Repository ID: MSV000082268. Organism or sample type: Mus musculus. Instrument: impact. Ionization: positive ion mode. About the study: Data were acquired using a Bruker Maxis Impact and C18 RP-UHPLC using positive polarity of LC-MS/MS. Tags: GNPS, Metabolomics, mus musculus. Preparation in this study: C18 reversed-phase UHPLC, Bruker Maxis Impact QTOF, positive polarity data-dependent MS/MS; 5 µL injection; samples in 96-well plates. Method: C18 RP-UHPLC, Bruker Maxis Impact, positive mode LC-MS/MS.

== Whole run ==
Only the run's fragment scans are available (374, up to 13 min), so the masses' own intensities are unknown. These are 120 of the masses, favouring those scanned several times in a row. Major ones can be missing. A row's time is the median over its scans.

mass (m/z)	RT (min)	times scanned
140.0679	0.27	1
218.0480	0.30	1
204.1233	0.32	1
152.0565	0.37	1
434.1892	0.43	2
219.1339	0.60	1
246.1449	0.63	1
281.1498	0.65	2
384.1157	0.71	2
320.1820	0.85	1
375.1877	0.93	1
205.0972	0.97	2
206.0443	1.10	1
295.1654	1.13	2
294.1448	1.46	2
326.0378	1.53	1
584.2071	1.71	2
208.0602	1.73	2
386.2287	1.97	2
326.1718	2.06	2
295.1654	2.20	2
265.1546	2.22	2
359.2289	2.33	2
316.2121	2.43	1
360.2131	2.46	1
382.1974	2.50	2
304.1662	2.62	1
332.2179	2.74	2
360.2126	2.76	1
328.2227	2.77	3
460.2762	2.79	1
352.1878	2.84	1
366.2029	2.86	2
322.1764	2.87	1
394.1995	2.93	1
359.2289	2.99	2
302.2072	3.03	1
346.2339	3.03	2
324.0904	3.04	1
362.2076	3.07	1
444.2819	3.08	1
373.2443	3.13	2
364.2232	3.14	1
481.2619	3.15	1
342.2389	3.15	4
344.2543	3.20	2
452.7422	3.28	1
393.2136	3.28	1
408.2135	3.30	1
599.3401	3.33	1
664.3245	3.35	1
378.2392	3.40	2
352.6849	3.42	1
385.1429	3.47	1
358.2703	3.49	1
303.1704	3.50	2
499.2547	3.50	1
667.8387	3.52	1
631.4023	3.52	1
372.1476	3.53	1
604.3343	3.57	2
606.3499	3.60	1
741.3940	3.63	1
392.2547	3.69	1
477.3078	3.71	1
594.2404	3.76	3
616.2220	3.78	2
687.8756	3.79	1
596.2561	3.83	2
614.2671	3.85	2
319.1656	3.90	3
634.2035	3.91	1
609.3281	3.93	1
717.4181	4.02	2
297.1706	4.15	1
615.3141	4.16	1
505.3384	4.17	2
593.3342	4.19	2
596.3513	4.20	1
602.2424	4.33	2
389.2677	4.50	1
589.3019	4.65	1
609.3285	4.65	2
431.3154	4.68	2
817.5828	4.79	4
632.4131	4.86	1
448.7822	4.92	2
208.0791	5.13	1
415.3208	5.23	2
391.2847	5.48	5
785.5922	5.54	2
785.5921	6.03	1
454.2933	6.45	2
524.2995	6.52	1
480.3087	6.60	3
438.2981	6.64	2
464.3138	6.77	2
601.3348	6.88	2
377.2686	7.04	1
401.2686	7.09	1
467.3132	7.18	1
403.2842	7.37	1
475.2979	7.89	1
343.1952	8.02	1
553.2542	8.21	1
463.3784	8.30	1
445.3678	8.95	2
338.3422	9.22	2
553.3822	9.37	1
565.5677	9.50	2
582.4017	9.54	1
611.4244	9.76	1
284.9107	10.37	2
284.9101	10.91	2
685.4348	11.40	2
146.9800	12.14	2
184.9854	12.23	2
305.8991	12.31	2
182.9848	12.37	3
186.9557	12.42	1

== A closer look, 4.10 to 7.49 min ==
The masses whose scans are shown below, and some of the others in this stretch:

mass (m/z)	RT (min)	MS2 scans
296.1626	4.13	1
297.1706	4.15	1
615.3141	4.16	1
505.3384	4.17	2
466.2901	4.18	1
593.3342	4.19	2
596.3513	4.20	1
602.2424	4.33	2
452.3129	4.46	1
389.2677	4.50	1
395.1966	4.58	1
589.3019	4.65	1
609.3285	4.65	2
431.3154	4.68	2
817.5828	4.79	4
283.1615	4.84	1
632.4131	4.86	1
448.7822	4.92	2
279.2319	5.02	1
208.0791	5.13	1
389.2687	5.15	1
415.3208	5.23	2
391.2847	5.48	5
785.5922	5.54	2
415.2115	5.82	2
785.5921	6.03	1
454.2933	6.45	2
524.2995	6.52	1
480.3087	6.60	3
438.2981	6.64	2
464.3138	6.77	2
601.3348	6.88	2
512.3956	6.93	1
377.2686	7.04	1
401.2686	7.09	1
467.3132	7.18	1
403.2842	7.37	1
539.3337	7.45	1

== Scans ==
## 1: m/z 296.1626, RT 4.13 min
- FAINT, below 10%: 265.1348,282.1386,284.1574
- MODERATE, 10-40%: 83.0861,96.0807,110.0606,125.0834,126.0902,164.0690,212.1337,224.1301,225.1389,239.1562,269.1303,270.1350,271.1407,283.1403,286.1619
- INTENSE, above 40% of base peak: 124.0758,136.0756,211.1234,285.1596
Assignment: Small ions: 136.0756 C8H10NO+, 124.0758 C7H10NO+, 96.0807 C6H10N+. Often a marker: 136.0756 (tyrosine immonium); isomers are possible. No confident formula. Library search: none.

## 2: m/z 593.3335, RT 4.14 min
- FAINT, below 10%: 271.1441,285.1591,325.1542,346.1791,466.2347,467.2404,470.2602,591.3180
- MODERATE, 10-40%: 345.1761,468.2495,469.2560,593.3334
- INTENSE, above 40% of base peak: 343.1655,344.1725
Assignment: Ion C33H45N4O6+, likely [M+H]+ of C33H44N4O6; structure open. Class: Tetrapyrroles and derivatives.
Chance of each structure for C33H44N4O6 [M+H]+:
  CCC1=C(C)C(=O)NC1CC1=NC(=Cc2[nH]c(CC3NC(=O)C(CC)C3C)c(C)c2CCC(=O)O)C(CCC(=O)O)=C1C (in silico) 12%
  CCC=C(C)C(Cc1[nH]c(C=C2N=C(CC3NC(=O)C(C)=C3CC)C(C)=C2CCC(=O)O)c(CCC(=O)O)c1C)NC=O 4%
  other 84%
Annotated peaks:
  593.3334: precursor
  468.2495: C26H34N3O5+
  344.1725: C19H24N2O4+•
  343.1655: C19H23N2O4+

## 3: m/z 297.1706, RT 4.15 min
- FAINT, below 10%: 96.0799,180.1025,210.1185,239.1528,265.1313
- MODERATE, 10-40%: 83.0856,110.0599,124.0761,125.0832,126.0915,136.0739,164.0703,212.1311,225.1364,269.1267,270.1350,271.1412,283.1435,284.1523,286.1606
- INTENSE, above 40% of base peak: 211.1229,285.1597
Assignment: Small ions: 126.0915 C7H12NO+, 110.0599 C6H8NO+, 83.0856 C6H11+. No confident formula. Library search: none.

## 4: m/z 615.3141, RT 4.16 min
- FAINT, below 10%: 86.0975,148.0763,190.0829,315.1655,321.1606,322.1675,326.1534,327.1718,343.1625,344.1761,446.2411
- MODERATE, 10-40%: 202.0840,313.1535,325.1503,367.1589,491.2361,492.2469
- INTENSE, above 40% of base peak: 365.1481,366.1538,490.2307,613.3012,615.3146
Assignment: Elutes with scan 2, and together they fit one molecule, C33H44N4O6, as [M+H]+ there and [M+Na]+ here. [M+Na]+ of C33H44N4O6; best candidate, uncertain: Urobilinogen, CCC1=C(C)C(Cc2[nH]c(Cc3[nH]c(CC4NC(=O)C(C)=C4CC)c(C)c3CCC(=O)O)c(CCC(=O)O)c2C)NC1=O. Class: Tetrapyrroles and derivatives.
Chance of each structure for C33H44N4O6 [M+Na]+:
  Urobilinogen, CCC1=C(C)C(Cc2[nH]c(Cc3[nH]c(CC4NC(=O)C(C)=C4CC)c(C)c3CCC(=O)O)c(CCC(=O)O)c2C)NC1=O 60%
  CCC1=C(C)C(Cc2[nH]c(Cc3[nH]c(CC4NC(=O)C(CC)=C4C)c(C)c3CCC(=O)O)c(CCC(=O)O)c2C)NC1=O 5%
  other 35%
Annotated peaks:
  615.3146: precursor
  490.2307: C26H33N3NaO5+
  446.2411: C25H33N3NaO3+
  365.1481: C21H21N2O4+
  343.1625: C17H24N2NaO4+
  327.1718: C22H24NaO+
  325.1503: C14H21N4O5+
  315.1655: C13H23N4O5+
  313.1535: C18H21N2O3+
  202.0840: C10H13NNaO2+
  148.0763: C9H10NO+

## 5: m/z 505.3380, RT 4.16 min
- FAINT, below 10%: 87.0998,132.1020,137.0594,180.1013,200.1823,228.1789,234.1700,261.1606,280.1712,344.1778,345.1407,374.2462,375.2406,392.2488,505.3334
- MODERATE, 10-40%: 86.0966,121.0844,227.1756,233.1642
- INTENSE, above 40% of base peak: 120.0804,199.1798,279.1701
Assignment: Ion C27H45N4O5+, likely [M+H]+ of C27H44N4O5; structure open.
Annotated peaks:
  505.3334: precursor
  279.1701: C15H23N2O3+
  233.1642: C14H21N2O+
  227.1756: C12H23N2O2+
  199.1798: C11H23N2O+
  180.1013: C10H14NO2+
  132.1020: C6H14NO2+
  120.0804: C8H10N+
  86.0966: C5H12N+

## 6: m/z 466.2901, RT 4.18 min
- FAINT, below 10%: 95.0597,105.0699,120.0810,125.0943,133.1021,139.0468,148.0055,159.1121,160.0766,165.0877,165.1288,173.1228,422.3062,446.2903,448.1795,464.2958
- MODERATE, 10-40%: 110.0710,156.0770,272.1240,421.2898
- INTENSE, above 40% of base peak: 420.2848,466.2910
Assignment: Precursor loses CH2O2 to 420.2848. Small ions: 159.1121 C7H15N2O2+, 120.0810 C8H10N+, 110.0710 C5H8N3+, 105.0699 C8H9+, 95.0597 C5H7N2+. Often a marker: 110.0710 (histidine immonium); isomers are possible. Candidate ion formulas, none certain: C24H40N3O6+ 0.18. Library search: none.

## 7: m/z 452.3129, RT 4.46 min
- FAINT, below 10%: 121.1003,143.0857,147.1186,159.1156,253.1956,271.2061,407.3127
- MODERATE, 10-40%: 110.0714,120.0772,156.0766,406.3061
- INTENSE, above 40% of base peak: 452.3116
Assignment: Ion C24H42N3O5+, likely [M+H]+ of C24H41N3O5; structure open.
Chance of each structure for C24H41N3O5 [M+H]+:
  O=C(O)CCCCCCCCCCCCCCCCC(=O)NC(Cc1cnc[nH]1)C(=O)O (in silico) 12%
  O=C(CCCCCCCC1OC1CCCCCCCCO)NC(Cc1cnc[nH]1)C(=O)O (in silico) 7%
  other 81%
Annotated peaks:
  452.3116: precursor
  407.3127: C23H41N3O3+•
  406.3061: C23H40N3O3+
  271.2061: C19H27O+
  159.1156: C12H15+
  156.0766: C6H10N3O2+
  143.0857: C11H11+
  121.1003: C9H13+
  120.0772: C3H10N3O2+
  110.0714: C5H8N3+

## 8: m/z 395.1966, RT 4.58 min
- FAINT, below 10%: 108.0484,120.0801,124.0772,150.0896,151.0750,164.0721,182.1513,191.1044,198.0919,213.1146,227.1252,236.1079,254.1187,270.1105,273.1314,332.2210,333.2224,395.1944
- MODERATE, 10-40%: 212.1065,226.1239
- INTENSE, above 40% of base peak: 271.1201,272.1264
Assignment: Tentative composition C23H27N2O4+.
Annotated peaks:
  395.1944: precursor
  271.1201: C16H17NO3+•
  212.1065: C14H14NO+
  198.0919: C13H12NO+
  151.0750: C9H11O2+

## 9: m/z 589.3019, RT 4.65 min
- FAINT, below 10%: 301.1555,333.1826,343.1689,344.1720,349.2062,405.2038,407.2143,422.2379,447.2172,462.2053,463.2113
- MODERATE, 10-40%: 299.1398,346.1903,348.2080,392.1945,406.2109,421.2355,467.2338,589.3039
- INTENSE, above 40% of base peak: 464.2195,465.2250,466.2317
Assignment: Ion C33H41N4O6+, likely [M+H]+ of C33H40N4O6; structure open.
Chance of each structure for C33H40N4O6 [M+H]+:
  CC=C1C(=CC2=NC(=Cc3[nH]c(CC4NC(=O)C(CC)=C4C)c(C)c3CCC(=O)O)C(CCC(=O)O)=C2C)NC(=O)C1C (in silico) 13%
  other 87%
Annotated peaks:
  589.3039: precursor
  466.2317: C26H32N3O5+
  464.2195: C31H30NO3+
  463.2113: C28H31O6+
  462.2053: C31H28NO3+
  447.2172: C28H31O5+
  421.2355: C27H33O4+
  406.2109: C24H28N3O3+
  392.1945: C20H28N2O6+•
  349.2062: C14H29N4O6+
  348.2080: C24H28O2+•
  346.1903: C22H24N3O+

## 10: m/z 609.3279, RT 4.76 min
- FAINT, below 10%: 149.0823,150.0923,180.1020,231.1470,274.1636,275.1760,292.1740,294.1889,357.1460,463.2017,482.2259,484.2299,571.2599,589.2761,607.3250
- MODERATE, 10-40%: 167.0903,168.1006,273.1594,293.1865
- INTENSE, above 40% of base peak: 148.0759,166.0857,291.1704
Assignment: Ion C33H45N4O7+, likely [M+H]+ of C33H44N4O7; structure open. Class: Tetrapyrroles and derivatives.
Chance of each structure for C33H44N4O7 [M+H]+:
  CCC1=C(C)C(Cc2[nH]c(Cc3[nH]c(CC4NC(=O)C(C)=C4CCO)c(C)c3CCC(=O)O)c(CCC(=O)O)c2C)NC1=O 10%
  other 90%
Annotated peaks:
  482.2259: C26H32N3O6+
  293.1865: C16H25N2O3+
  291.1704: C16H23N2O3+
  273.1594: C16H21N2O2+
  166.0857: C9H12NO2+
  148.0759: C9H10NO+

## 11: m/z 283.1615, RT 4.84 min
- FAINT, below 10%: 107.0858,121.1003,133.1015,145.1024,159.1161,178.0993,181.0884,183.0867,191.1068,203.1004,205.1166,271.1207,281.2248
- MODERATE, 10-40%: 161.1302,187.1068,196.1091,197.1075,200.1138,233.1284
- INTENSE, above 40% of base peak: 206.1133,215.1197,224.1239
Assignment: No confident formula. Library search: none.

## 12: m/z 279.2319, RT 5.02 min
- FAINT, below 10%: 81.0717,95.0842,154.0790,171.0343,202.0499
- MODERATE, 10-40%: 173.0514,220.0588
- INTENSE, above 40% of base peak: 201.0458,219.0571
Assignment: Ion formula C18H31O2+; adduct and structure open. A better scan would help confirm this. Some main peaks are unassigned, so the spectrum may be mixed.

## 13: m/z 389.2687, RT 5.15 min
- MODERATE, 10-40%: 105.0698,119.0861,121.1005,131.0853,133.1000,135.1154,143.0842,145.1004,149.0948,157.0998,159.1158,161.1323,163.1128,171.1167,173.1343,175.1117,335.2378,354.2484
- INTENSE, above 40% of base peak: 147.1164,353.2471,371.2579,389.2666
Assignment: Level 2: C24H36O4 | [M+H]+ | C1C(=O)C2CC(=O)CCC2(C)C2CCC3(C)C(C(C)CCC(=O)O)CCC3C12.
Annotated peaks:
  389.2666: precursor
  371.2579: C24H35O3+
  353.2471: C24H33O2+
  175.1117: C12H15O+
  171.1167: C13H15+
  161.1323: C12H17+
  159.1158: C12H15+
  147.1164: C11H15+
  145.1004: C11H13+
  133.1000: C10H13+
  131.0853: C10H11+
  121.1005: C9H13+
  119.0861: C9H11+
  105.0698: C8H9+

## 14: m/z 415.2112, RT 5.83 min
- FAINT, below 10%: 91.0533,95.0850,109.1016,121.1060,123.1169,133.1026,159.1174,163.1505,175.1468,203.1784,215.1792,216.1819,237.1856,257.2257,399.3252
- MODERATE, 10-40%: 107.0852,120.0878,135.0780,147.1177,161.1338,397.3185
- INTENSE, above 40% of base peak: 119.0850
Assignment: Ion formula C24H31O6+; adduct and structure open.
Annotated peaks:
  215.1792: C16H23+
  203.1784: C15H23+
  159.1174: C12H15+
  123.1169: C9H15+
  119.0850: C9H11+
  109.1016: C8H13+
  107.0852: C8H11+
  95.0850: C7H11+
  91.0533: C7H7+

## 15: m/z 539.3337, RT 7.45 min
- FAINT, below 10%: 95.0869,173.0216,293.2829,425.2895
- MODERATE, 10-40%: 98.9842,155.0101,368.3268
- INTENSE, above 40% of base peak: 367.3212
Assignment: Likely the lipid LPG 20:1 (C26H51O9P, [M+H]+).
Annotated peaks:
  425.2895: C24H41O6+
  367.3212: C23H43O3+
  293.2829: C20H37O+
  173.0216: C3H10O6P+
  155.0101: C3H8O5P+
  98.9842: H4O4P+

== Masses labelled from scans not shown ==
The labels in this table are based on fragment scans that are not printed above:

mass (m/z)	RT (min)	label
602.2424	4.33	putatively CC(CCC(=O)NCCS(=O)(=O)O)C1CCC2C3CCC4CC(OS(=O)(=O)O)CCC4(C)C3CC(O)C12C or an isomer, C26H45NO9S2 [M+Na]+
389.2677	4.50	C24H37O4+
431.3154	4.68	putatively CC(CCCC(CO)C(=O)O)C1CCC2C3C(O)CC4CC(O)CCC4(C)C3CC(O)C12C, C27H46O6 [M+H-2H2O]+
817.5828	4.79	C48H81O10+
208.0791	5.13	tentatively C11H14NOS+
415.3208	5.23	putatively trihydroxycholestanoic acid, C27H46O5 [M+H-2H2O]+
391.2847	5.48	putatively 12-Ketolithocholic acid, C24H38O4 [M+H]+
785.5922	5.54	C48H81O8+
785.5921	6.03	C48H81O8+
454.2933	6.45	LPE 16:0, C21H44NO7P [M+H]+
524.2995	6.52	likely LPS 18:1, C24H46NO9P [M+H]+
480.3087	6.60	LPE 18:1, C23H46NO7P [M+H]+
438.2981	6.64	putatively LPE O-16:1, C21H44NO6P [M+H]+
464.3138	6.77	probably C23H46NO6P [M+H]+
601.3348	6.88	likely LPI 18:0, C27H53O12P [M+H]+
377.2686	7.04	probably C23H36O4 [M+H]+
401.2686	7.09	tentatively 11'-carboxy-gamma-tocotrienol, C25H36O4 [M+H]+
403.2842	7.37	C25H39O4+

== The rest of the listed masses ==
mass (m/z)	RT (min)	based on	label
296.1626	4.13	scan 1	unknown
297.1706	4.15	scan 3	unknown
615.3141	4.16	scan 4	tentatively Urobilinogen, C33H44N4O6 [M+Na]+
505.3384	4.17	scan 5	probably C27H44N4O5 [M+H]+
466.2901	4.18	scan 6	unknown
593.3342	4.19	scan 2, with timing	probably [M+H]+ of the molecule that gives 615.3141 (tentatively Urobilinogen)
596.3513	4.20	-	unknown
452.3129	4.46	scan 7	probably C24H41N3O5 [M+H]+
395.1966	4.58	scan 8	tentatively C23H27N2O4+
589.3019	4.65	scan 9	probably C33H40N4O6 [M+H]+
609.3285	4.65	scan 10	probably C33H44N4O7 [M+H]+
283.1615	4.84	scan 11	unknown
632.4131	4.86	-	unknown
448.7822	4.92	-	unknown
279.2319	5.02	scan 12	probably C18H31O2+ (the spectrum may be mixed)
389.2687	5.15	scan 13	putatively CC(CCC(=O)O)C1CCC2C3CC(=O)C4CC(=O)CCC4(C)C3CCC12C, C24H36O4 [M+H]+
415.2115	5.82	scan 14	C24H31O6+
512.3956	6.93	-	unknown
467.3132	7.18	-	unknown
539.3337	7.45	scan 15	likely LPG 20:1, C26H51O9P [M+H]+

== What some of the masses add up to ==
- At 4.16 min, 2 masses probably come from one molecule, tentatively Urobilinogen (C33H44N4O6): 615.3141 [M+Na]+ and 593.3342 [M+H]+.